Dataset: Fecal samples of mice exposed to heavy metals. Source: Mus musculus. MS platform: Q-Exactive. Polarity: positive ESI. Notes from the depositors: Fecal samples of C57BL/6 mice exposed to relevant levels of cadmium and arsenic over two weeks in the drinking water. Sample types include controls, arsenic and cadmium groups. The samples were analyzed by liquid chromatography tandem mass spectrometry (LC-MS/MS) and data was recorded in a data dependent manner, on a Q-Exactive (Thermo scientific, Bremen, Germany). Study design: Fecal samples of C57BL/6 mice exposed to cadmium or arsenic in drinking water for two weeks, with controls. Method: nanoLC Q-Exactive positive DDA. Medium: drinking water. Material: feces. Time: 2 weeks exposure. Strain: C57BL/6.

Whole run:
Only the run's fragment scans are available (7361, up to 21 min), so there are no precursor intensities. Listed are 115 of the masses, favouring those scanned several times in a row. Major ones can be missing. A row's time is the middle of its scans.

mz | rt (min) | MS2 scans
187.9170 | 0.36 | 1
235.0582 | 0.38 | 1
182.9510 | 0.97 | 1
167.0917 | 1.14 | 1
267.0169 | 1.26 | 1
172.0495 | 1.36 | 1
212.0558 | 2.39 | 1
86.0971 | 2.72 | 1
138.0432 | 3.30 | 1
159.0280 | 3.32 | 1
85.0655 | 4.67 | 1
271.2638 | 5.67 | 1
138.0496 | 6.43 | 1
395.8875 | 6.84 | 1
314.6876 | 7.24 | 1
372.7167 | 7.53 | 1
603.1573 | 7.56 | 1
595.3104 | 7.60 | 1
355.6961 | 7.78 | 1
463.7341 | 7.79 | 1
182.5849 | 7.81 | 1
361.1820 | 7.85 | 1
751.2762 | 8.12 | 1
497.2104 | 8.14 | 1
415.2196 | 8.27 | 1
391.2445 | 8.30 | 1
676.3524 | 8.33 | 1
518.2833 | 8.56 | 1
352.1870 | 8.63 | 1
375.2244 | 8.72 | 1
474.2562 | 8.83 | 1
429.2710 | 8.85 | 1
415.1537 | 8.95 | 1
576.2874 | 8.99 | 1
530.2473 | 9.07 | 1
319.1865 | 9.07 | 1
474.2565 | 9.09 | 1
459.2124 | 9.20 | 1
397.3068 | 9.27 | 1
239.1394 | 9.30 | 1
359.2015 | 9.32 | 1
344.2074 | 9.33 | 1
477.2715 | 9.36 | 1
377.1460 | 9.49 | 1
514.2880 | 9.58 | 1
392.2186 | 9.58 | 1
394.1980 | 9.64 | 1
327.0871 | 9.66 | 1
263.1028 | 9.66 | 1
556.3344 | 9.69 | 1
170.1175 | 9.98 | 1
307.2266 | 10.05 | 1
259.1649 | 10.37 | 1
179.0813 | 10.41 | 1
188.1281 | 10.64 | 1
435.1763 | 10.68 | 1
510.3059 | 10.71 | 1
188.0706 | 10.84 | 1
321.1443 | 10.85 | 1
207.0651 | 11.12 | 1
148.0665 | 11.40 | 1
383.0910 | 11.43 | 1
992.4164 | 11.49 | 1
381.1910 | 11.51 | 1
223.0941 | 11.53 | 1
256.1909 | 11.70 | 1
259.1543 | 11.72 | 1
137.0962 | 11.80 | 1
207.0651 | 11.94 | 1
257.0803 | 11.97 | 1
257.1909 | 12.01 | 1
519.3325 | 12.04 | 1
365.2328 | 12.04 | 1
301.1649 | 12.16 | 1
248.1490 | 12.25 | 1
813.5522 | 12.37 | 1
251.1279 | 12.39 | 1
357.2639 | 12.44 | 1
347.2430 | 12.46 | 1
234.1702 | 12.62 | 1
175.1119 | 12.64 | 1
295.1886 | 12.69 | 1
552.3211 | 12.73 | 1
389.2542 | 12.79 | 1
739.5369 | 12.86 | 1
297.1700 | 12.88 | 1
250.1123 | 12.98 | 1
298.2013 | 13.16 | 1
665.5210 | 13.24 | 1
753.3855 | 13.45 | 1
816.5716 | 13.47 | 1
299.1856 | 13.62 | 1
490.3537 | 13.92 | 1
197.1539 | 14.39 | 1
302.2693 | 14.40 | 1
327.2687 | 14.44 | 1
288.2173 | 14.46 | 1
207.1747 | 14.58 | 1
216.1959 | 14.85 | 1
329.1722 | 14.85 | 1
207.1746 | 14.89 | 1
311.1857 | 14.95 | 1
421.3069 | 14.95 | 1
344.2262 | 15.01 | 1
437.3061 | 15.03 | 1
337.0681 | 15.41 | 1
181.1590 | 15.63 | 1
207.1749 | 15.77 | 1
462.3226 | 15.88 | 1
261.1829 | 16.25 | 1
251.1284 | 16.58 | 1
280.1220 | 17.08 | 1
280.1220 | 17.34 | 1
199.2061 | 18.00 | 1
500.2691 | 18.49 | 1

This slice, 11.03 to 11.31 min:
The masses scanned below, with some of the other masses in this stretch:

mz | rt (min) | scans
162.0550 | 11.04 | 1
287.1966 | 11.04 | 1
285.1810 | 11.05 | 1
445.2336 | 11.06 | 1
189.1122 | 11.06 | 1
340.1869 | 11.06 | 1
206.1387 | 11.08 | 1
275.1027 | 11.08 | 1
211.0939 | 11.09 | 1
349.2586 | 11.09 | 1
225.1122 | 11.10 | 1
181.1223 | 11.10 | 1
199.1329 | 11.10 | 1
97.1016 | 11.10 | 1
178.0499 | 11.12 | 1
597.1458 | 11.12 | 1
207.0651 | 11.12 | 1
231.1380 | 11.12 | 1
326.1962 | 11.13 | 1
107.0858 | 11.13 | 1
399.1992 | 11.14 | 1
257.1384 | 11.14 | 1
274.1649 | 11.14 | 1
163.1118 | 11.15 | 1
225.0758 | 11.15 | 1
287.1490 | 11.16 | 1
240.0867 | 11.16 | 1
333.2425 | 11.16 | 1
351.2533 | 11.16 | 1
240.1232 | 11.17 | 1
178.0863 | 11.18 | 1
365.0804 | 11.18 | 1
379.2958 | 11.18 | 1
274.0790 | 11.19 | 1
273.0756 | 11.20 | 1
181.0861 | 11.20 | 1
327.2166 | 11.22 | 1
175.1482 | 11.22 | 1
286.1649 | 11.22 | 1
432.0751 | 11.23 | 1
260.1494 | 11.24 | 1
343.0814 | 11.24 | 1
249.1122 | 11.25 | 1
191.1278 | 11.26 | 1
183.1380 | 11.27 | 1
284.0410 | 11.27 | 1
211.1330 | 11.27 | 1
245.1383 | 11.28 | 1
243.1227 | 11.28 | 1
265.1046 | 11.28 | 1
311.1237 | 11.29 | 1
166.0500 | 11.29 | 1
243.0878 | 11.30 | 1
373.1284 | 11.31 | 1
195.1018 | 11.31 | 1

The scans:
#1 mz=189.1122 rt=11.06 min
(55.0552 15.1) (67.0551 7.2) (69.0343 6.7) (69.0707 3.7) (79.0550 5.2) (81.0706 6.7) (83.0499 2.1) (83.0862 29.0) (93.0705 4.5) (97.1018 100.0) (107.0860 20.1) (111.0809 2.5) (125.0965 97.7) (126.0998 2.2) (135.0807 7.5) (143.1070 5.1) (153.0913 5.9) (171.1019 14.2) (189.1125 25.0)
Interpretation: [M+H]+, C9H16O4, O=C(O)CCCCCCCC(=O)O, Azelaic acid [level 2] Lipid shorthand: FA 9:1;O2.

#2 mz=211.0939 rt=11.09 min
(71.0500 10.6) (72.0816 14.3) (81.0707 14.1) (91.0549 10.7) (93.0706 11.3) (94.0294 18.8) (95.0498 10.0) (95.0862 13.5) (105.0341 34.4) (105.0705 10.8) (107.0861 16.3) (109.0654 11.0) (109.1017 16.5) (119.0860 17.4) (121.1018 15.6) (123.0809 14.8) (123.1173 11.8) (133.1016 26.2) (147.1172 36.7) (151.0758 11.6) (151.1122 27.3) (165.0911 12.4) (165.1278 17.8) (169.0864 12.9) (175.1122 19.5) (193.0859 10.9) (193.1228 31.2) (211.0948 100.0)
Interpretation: Appears at about the same time as scan 1, and together they fit one molecule, C9H16O4, as [M+H]+ there and [M+Na]+ here. The ion is then C9H16NaO4+.

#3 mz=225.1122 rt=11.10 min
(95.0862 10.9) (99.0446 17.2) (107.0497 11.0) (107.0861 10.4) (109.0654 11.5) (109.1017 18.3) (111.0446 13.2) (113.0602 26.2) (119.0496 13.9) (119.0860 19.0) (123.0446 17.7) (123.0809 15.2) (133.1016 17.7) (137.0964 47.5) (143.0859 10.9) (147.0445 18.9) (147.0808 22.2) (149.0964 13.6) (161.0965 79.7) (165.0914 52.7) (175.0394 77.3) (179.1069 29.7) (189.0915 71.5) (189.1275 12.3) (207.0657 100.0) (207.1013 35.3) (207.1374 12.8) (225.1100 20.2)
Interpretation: Ion formula C12H17O4+; adduct and structure open. (p = 0.99)

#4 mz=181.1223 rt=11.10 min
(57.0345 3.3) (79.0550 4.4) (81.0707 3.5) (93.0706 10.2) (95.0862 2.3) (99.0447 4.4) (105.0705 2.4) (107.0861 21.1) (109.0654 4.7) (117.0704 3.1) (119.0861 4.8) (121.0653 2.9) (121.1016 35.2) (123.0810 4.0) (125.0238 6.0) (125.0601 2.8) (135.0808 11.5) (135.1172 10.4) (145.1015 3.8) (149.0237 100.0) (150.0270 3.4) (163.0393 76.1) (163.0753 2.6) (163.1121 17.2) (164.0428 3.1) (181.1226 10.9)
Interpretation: Fragments: 121.1016 C9H13+, 107.0861 C8H11+. Ion formula C11H17O2+; adduct and structure open. Much of the strong signal is not assigned to this ion.

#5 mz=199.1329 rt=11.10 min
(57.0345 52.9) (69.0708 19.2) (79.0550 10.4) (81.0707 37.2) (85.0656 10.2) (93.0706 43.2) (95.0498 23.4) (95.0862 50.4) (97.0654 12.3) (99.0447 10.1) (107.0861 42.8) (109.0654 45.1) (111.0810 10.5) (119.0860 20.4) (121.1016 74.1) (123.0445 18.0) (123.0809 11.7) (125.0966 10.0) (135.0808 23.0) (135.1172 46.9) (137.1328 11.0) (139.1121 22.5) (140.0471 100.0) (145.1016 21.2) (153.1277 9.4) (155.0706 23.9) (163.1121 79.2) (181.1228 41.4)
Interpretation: Likely formula C11H18O3 ([M+H]+, ion C11H19O3+). (p = 0.79)

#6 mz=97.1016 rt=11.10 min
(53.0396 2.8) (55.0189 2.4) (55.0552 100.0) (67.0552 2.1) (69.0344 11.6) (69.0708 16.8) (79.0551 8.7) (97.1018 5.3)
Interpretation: Ion formula C7H13+; adduct and structure open. A better scan would help confirm this. (p = 0.95)

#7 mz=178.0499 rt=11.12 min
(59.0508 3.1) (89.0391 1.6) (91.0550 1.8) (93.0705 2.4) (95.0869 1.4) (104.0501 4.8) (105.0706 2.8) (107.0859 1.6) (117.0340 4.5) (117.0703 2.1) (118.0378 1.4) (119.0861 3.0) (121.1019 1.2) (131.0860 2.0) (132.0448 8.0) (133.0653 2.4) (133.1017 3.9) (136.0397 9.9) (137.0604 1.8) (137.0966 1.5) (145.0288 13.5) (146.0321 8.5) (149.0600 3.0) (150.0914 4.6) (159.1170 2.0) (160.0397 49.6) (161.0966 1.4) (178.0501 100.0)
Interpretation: Likely formula C9H7NO3 ([M+H]+, ion C9H8NO3+). (p = 0.85)

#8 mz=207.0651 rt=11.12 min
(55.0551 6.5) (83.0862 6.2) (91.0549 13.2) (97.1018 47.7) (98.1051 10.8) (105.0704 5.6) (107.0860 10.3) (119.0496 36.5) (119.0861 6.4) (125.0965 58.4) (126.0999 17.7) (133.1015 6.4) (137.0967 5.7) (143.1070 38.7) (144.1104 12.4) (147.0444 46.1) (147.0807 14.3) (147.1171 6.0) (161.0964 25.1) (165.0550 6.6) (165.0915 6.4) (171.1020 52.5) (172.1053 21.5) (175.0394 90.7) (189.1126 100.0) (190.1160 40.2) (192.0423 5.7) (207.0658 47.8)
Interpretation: Ion formula C11H11O4+; adduct and structure open. A better scan would help confirm this. Much of the strong signal is not assigned to this ion.

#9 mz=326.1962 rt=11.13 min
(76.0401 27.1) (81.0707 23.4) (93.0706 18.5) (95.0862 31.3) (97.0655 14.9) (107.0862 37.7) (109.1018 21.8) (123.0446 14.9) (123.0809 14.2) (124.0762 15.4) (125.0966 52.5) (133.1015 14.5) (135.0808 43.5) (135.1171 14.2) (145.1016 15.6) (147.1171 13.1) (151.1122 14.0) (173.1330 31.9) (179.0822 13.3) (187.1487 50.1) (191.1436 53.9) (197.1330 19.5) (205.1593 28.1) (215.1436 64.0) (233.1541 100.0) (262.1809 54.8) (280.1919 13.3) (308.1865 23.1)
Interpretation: Ion formula C17H28NO5+; adduct and structure open. (p = 0.98)

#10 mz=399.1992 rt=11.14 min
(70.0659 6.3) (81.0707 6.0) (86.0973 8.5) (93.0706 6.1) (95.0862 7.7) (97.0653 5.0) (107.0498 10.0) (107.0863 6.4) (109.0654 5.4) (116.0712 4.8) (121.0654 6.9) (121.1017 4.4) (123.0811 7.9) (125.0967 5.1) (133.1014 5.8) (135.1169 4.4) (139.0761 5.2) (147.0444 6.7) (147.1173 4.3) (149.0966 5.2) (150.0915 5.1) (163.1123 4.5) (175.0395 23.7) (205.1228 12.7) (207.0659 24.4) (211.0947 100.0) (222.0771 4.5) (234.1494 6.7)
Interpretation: Comes out with scan 1, and the two masses fit one molecule, C9H16O4, as [M+H]+ there and [2M+Na]+ here. So this ion is probably C18H32NaO8+.

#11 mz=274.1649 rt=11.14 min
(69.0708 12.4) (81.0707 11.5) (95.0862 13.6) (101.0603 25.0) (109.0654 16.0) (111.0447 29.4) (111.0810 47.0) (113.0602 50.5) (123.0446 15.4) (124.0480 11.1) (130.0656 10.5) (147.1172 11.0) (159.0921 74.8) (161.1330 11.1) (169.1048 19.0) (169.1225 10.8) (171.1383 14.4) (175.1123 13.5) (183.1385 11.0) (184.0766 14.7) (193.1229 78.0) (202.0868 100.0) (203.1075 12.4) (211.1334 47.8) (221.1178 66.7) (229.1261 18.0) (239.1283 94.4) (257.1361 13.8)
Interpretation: Peaks explained: 239.1283 C13H19O4+, 221.1178 C13H17O3+, 193.1229 C12H17O2+. Best ion formula, uncertain: C13H24NO5+. (p = 0.63)

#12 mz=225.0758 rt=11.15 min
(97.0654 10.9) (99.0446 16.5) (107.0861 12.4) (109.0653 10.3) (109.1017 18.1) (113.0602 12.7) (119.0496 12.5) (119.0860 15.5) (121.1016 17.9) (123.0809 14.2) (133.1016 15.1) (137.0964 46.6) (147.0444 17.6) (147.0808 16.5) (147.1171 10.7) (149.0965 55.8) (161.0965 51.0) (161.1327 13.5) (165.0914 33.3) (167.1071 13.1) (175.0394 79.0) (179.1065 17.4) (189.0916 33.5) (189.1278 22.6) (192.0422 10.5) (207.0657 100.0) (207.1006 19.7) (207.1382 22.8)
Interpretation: Ion formula C11H13O5+; adduct and structure open. (p = 1.00)

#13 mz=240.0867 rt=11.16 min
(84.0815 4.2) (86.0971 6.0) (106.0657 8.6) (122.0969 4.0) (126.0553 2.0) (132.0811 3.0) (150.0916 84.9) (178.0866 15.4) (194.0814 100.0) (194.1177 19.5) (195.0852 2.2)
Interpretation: Fragment formulas: 194.0814 C10H12NO3+, 178.0866 C10H12NO2+, 150.0916 C9H12NO+, 106.0657 C7H8N+. Likely formula C11H13NO5 ([M+H]+, ion C11H14NO5+). (p = 0.86)

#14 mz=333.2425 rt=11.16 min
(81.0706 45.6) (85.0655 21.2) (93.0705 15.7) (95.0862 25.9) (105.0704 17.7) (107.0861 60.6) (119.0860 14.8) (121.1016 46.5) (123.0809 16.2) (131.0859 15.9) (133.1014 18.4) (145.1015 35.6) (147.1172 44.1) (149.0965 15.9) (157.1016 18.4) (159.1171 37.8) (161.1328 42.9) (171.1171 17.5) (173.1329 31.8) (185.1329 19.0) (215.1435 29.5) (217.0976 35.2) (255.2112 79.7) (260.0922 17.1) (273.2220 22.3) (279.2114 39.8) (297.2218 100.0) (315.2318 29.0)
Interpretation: Fragment formulas: 297.2218 C21H29O+, 255.2112 C19H27+, 121.1016 C9H13+, 107.0861 C8H11+. [M+H]+ of C21H32O3. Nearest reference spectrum Alfaxalone, CC(=O)C1CCC2C3CCC4CC(O)CCC4(C)C3C(=O)CC12C; the fit is partial, so an isomer is as likely. (Steroids and steroid derivatives)

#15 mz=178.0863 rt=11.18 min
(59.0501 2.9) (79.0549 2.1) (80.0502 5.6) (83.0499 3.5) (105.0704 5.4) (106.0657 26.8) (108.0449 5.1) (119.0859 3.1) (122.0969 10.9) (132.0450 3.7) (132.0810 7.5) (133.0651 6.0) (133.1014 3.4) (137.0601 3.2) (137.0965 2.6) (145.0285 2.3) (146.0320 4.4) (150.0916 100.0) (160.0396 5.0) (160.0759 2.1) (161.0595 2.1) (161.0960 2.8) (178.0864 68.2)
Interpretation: Ion formula C10H12NO2+; adduct and structure open. (p = 1.00)

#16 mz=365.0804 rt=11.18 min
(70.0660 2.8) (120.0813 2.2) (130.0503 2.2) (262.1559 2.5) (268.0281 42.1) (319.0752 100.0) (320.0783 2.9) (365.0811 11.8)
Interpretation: Best ion formula, uncertain: C16H17N2O6S+. This ion alone may not settle the call. (p = 0.56)

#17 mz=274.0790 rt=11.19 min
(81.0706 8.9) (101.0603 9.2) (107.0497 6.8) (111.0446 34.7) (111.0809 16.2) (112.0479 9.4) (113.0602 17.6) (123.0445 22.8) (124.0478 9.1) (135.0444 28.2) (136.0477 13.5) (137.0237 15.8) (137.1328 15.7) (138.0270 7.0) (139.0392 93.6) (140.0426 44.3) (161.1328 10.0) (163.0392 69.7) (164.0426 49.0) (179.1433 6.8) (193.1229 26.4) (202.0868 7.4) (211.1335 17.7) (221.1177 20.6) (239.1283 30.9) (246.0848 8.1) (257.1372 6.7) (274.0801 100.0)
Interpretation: Best ion formula, uncertain: C15H13O5+. The selected precursor is its M+1 isotope peak.

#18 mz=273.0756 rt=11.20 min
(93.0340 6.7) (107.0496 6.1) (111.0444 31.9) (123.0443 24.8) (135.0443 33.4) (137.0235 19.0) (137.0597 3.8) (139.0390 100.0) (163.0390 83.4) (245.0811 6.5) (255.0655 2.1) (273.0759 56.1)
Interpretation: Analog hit: Dihydrodaidzein | O=C1c2ccc(O)cc2OCC1c1ccc(O)cc1 | [M+H]+ | delta +15.9949 | +O. Formula C15H12O5, [M+H]+. Likely change: an extra oxygen (hydroxylated or oxidized form). The formula is firmer than the structure.

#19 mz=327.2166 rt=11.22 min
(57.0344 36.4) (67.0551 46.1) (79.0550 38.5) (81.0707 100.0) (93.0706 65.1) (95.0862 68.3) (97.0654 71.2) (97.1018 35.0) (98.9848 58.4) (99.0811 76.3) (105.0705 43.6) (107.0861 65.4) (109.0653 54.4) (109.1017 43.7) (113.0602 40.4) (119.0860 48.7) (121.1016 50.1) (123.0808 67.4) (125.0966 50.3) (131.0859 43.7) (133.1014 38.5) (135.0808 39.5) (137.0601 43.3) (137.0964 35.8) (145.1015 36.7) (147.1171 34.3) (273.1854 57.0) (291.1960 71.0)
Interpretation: Fragments: 123.0808 C8H11O+, 97.0654 C6H9O+, 95.0862 C7H11+, 81.0707 C6H9+. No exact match. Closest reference: FA 18:3;O2 ([M+H-H2O]+ 293.2111), shifted by +34.0055 (+H2O2). Ion formula C18H31O5+. The scaffold is a hypothesis.

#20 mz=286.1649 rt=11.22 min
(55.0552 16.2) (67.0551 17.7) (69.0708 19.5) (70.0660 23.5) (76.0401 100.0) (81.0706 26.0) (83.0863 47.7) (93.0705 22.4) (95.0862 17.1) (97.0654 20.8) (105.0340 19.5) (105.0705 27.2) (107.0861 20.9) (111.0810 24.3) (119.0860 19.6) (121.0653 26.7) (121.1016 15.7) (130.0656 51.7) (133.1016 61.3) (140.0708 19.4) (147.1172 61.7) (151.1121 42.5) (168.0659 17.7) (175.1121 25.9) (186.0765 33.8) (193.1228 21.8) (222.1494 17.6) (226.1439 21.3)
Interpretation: Fragment formulas: 147.1172 C11H15+, 133.1016 C10H13+, 130.0656 C9H8N+, 76.0401 C2H6NO2+. Likely formula C14H23NO5 ([M+H]+, ion C14H24NO5+). (p = 0.80) Likely class: Carboxylic acids and derivatives.

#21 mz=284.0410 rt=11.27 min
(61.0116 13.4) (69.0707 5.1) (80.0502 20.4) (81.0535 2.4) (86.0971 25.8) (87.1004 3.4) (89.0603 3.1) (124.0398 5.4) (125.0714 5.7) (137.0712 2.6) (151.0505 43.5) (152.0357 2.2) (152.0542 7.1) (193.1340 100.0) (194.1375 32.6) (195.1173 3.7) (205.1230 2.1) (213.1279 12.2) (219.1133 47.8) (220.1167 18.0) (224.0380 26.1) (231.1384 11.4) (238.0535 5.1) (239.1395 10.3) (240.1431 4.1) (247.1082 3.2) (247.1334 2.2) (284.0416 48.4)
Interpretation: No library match. No formula scored well. Small ions: 80.0502 C5H6N+, 69.0707 C5H9+.

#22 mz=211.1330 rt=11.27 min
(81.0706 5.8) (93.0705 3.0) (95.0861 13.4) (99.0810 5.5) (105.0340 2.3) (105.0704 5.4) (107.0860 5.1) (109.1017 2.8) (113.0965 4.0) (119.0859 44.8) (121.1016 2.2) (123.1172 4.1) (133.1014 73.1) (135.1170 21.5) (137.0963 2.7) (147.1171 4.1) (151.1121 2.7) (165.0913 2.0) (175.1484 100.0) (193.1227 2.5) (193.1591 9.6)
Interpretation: Peaks explained: 133.1014 C10H13+, 119.0859 C9H11+. Likely formula C12H18O3 ([M+H]+, ion C12H19O3+). (p = 0.75)

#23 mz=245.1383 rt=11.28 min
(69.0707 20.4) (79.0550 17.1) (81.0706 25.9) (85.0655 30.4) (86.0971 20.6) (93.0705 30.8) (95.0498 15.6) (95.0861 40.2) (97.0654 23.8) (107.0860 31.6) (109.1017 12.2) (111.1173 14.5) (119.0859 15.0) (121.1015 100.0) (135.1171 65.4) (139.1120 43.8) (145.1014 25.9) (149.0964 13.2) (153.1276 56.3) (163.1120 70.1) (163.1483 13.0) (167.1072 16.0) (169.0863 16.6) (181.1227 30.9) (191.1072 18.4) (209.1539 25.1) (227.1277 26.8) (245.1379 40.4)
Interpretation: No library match. No formula scored well. Precursor loses H2O to 227.1277, 3 H2O to 191.1072, CH2O2 + H2O to 181.1227. Small ions: 135.1171 C10H15+, 121.1015 C9H13+, 107.0860 C8H11+, 95.0861 C7H11+, 93.0705 C7H9+.

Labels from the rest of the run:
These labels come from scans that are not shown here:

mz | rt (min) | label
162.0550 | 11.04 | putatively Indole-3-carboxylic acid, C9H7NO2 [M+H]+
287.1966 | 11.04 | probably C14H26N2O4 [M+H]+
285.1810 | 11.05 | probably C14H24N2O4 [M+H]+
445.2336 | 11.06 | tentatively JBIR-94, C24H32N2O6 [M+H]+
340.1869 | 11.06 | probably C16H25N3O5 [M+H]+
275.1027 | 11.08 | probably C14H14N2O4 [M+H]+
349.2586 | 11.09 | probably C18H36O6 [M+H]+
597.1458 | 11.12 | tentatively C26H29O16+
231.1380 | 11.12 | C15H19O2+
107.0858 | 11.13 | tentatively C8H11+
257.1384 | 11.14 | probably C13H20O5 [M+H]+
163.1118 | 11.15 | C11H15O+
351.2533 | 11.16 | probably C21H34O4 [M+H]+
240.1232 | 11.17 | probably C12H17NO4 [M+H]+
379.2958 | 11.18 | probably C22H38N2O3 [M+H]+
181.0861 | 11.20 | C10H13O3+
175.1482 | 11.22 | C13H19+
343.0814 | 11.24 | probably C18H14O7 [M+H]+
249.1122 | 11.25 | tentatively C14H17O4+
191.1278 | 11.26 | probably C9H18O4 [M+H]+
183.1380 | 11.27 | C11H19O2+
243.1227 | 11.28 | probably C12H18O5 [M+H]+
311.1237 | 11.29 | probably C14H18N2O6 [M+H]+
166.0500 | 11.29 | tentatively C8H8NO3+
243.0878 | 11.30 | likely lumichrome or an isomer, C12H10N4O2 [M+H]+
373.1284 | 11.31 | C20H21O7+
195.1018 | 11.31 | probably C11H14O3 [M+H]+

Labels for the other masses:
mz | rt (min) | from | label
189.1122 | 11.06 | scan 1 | putatively Azelaic acid, C9H16O4 [M+H]+
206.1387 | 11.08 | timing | probably [M+NH4]+ of the molecule that gives 189.1122 (putatively Azelaic acid)
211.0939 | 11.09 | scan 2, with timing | probably [M+Na]+ of the molecule that gives 189.1122 (putatively Azelaic acid)
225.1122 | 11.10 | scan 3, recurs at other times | C12H17O4+ (perhaps background, or a peak's tail)
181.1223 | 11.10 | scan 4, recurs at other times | probably C11H17O2+ (the spectrum may be mixed) (perhaps background, or a peak's tail)
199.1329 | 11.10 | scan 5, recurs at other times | probably C11H18O3 [M+H]+ (perhaps background, or a peak's tail)
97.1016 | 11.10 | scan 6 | probably C7H13+
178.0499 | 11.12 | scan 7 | probably C9H7NO3 [M+H]+
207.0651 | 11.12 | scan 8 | probably C11H11O4+ (the spectrum may be mixed)
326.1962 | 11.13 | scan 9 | C17H28NO5+
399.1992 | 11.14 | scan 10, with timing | probably [2M+Na]+ of the molecule that gives 189.1122 (putatively Azelaic acid)
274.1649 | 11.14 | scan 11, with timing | probably [M+NH4]+ of the molecule that gives 257.1384 (C13H20O5)
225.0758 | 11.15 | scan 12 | C11H13O5+
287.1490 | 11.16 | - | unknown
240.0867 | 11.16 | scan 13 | probably C11H13NO5 [M+H]+
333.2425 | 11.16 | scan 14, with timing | tentatively Alfaxalone or an isomer, C21H32O3 [M+H]+, though it may just be [M+H-H2O]+ of the molecule that gives 351.2533 (C21H34O4)
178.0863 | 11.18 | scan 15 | C10H12NO2+
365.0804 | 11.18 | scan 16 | tentatively C16H17N2O6S+
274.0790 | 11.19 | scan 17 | perhaps an isotope peak of C15H13O5+
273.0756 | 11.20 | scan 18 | probably C15H12O5 [M+H]+
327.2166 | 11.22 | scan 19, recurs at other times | C18H31O5+ (perhaps background, or a peak's tail)
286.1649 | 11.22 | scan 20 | probably C14H23NO5 [M+H]+
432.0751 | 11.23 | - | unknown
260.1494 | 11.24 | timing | probably [M+NH4]+ of the molecule that gives 243.1227 (C12H18O5)
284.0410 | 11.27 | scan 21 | unknown
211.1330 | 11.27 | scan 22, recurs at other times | probably C12H18O3 [M+H]+ (perhaps background, or a peak's tail)
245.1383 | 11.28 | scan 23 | unknown
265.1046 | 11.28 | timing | probably [M+Na]+ of the molecule that gives 243.1227 (C12H18O5)

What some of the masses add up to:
- At 11.06 min, 4 masses probably come from one molecule, putatively Azelaic acid (C9H16O4): 189.1122 [M+H]+, 211.0939 [M+Na]+, 206.1387 [M+NH4]+ and 399.1992 [2M+Na]+.
- At 11.14 min, 2 masses probably come from one molecule, C13H20O5: 257.1384 [M+H]+ and 274.1649 [M+NH4]+.
- At 11.28 min, 3 masses probably come from one molecule, C12H18O5: 243.1227 [M+H]+, 265.1046 [M+Na]+ and 260.1494 [M+NH4]+.